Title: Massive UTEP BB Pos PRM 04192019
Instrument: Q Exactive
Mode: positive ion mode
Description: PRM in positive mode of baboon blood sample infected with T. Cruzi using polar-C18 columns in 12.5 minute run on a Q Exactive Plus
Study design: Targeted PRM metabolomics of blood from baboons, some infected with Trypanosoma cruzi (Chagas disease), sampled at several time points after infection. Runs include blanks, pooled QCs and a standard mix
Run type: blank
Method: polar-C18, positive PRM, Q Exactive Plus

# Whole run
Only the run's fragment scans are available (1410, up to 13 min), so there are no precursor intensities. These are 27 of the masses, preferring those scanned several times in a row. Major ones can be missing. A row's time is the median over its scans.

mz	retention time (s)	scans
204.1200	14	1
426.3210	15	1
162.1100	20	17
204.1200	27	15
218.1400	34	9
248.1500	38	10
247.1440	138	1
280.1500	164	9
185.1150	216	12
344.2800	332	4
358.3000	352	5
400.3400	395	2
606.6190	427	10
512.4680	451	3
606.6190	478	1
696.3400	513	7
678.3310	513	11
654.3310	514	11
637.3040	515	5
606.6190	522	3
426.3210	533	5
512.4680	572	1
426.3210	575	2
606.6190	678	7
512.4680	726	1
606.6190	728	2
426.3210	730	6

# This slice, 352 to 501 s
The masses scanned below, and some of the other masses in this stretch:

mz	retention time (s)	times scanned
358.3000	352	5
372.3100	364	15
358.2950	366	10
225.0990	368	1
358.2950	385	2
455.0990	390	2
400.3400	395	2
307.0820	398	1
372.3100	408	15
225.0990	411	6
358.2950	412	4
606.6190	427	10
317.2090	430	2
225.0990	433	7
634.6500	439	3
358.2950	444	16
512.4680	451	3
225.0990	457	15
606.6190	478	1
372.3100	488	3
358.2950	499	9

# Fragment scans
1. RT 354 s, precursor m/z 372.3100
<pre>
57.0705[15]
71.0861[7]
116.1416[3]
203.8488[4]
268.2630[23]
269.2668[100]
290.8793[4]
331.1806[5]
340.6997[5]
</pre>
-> Tentative composition C21H42NO4+. A better scan would help confirm this.

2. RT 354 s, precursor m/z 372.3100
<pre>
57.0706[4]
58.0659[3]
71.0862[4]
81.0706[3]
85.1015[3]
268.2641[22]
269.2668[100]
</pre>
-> Tentative composition C21H42NO4+. A better scan would help confirm this.

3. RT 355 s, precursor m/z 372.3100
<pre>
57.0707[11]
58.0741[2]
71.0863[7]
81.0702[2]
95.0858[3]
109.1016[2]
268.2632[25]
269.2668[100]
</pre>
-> Tentative composition C21H42NO4+. A better scan would help confirm this.

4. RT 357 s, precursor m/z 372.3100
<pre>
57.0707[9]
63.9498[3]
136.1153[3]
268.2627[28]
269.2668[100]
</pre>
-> Tentative composition C21H42NO4+. A better scan would help confirm this.

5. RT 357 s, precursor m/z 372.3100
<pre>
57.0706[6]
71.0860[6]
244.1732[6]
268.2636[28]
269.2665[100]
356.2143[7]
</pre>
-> Tentative composition C21H42NO4+. A better scan would help confirm this.

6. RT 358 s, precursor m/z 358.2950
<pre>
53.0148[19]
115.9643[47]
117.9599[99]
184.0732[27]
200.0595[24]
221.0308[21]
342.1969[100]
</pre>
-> Composition C20H40NO4+; not identified further. A better scan would help confirm this.

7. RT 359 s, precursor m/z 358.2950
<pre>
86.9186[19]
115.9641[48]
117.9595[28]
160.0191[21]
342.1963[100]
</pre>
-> Composition C20H40NO4+; not identified further. A better scan would help confirm this.

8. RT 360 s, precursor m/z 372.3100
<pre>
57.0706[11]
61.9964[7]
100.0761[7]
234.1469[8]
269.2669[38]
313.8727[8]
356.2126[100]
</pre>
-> Tentative composition C21H42NO4+. A better scan would help confirm this.

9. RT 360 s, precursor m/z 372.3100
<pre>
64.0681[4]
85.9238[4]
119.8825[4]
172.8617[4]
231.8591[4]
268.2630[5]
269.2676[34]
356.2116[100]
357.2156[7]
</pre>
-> Tentative composition C21H42NO4+. A better scan would help confirm this.

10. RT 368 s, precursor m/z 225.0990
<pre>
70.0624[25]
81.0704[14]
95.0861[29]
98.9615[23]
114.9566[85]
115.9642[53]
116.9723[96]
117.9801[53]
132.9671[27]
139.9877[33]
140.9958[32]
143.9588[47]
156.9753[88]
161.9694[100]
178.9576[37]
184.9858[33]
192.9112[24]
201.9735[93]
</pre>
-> Reads as inorganic or metal-containing ion. A better scan would help confirm this. Estimated probability 0.78.

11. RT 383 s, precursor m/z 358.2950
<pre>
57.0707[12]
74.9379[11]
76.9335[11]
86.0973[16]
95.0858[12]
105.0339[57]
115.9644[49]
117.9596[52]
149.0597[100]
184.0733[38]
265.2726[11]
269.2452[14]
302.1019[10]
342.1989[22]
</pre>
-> No confident formula. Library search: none.

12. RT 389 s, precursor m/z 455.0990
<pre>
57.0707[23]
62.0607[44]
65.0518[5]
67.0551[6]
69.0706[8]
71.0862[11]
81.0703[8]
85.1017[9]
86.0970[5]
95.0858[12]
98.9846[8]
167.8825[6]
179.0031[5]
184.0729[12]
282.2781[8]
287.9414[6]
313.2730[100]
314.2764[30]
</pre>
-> No confident formula. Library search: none.

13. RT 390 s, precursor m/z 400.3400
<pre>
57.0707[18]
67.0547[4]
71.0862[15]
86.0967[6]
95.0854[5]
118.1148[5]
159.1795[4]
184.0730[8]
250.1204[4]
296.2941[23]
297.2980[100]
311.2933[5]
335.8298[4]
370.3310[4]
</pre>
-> Composition C23H46NO4+; not identified further. A better scan would help confirm this.

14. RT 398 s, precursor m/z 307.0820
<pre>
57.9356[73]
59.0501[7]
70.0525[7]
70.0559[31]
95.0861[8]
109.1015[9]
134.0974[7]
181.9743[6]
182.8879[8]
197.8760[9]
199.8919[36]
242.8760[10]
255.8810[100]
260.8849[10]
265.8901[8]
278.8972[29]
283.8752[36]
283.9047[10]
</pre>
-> No confident formula. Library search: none.

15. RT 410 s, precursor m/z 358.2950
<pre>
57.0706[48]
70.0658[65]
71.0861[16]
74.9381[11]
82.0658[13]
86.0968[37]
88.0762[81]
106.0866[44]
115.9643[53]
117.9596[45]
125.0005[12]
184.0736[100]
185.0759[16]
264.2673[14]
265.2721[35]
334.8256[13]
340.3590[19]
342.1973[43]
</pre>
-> No confident formula. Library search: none.

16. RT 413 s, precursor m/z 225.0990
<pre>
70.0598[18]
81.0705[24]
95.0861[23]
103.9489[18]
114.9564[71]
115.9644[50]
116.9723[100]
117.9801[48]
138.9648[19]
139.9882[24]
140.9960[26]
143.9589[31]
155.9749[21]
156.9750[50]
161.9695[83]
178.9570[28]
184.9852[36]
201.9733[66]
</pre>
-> Reads as inorganic or metal-containing ion. A better scan would help confirm this. Estimated probability 0.78.

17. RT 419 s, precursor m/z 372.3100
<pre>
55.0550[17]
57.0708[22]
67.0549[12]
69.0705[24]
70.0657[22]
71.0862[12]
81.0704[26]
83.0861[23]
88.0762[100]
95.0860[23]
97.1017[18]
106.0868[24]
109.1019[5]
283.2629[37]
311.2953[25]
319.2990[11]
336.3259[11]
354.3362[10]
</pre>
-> Tentative composition C21H42NO4+. Estimated probability 0.77.
Assigned peaks: 311.2953 C20H39O2+ (loss of CH3NO2); 283.2629 C18H35O2+ (loss of C3H7NO2); 109.1019 C8H13+; 97.1017 C7H13+; 95.0860 C7H11+; 83.0861 C6H11+; 81.0704 C6H9+; 71.0862 C5H11+; 69.0705 C5H9+; 67.0549 C5H7+; 57.0708 C4H9+; 55.0550 C4H7+

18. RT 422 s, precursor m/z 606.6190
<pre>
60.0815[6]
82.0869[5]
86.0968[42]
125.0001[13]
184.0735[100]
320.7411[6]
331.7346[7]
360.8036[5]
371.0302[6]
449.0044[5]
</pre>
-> No confident formula. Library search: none.

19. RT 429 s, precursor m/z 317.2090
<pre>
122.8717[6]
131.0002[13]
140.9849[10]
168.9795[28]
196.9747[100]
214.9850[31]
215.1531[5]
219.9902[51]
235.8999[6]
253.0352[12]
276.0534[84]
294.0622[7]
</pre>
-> Tentative composition C20H29O3+. A better scan would help confirm this. Some main peaks are unassigned, so the spectrum may be mixed.

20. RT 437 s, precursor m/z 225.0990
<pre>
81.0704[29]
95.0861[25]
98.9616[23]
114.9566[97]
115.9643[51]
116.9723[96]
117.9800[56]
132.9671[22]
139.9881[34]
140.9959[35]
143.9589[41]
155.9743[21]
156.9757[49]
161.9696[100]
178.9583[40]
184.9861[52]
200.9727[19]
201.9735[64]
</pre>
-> Reads as inorganic or metal-containing ion. A better scan would help confirm this. Estimated probability 0.78.

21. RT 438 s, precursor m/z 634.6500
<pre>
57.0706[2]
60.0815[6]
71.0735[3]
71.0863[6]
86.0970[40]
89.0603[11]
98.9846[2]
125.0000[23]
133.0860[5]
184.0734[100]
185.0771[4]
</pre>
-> No confident formula. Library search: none.

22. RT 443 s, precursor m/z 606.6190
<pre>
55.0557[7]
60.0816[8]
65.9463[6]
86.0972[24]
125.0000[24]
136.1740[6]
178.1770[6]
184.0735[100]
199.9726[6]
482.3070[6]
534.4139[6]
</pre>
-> No confident formula. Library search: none.

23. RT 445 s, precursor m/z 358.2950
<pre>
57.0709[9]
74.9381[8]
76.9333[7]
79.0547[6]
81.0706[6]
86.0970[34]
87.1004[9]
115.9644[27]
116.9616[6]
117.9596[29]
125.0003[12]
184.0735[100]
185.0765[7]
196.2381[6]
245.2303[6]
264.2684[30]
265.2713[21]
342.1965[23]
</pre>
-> No confident formula. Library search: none.

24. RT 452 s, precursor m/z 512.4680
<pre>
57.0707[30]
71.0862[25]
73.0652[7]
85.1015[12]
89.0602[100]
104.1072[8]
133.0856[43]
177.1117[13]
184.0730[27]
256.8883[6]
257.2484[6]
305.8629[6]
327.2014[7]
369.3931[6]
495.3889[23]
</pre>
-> No confident formula. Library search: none.

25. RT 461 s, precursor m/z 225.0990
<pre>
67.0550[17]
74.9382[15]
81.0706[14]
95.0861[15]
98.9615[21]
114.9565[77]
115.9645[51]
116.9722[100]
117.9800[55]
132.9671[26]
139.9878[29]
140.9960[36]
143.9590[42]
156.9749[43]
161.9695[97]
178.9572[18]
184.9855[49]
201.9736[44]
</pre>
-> Reads as inorganic or metal-containing ion. A better scan would help confirm this. Estimated probability 0.78.

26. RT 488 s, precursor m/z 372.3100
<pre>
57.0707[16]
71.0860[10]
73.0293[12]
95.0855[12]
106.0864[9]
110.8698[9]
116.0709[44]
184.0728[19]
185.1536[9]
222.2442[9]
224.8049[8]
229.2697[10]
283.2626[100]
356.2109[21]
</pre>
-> Tentative composition C21H42NO4+. Estimated probability 0.68.
Assigned peaks: 283.2626 C18H35O2+ (loss of C3H7NO2); 185.1536 C11H21O2+; 116.0709 C5H10NO2+; 106.0864 C4H12NO2+; 95.0855 C7H11+; 73.0293 C3H5O2+; 71.0860 C5H11+; 57.0707 C4H9+

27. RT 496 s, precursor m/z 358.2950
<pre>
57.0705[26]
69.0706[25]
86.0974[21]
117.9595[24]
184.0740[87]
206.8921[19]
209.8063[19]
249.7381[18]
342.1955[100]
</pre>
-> No confident formula. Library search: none.

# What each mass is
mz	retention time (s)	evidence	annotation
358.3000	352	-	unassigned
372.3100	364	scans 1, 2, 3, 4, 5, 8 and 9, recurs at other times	tentatively C21H42NO4+ (perhaps background, or a peak's tail)
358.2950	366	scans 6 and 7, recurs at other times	probably C20H40NO4+ (perhaps background, or a peak's tail)
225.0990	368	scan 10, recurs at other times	probably an inorganic or metal-containing ion (perhaps background, or a peak's tail)
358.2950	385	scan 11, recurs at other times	unassigned (perhaps background, or a peak's tail)
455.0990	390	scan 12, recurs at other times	unassigned (perhaps background, or a peak's tail)
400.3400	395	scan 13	probably C23H46NO4+
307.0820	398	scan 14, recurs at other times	unassigned (perhaps background, or a peak's tail)
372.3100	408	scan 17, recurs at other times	tentatively C21H42NO4+ (perhaps background, or a peak's tail)
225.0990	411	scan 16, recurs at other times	probably an inorganic or metal-containing ion (perhaps background, or a peak's tail)
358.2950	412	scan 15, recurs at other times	unassigned (perhaps background, or a peak's tail)
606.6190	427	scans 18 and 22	unassigned
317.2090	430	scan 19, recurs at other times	tentatively C20H29O3+ (the spectrum may be mixed) (perhaps background, or a peak's tail)
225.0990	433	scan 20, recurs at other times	probably an inorganic or metal-containing ion (perhaps background, or a peak's tail)
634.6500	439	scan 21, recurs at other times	unassigned (perhaps background, or a peak's tail)
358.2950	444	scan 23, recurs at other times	unassigned (perhaps background, or a peak's tail)
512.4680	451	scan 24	unassigned
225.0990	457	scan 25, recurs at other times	probably an inorganic or metal-containing ion (perhaps background, or a peak's tail)
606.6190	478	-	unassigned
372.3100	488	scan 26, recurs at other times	tentatively C21H42NO4+ (perhaps background, or a peak's tail)
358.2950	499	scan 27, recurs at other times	unassigned (perhaps background, or a peak's tail)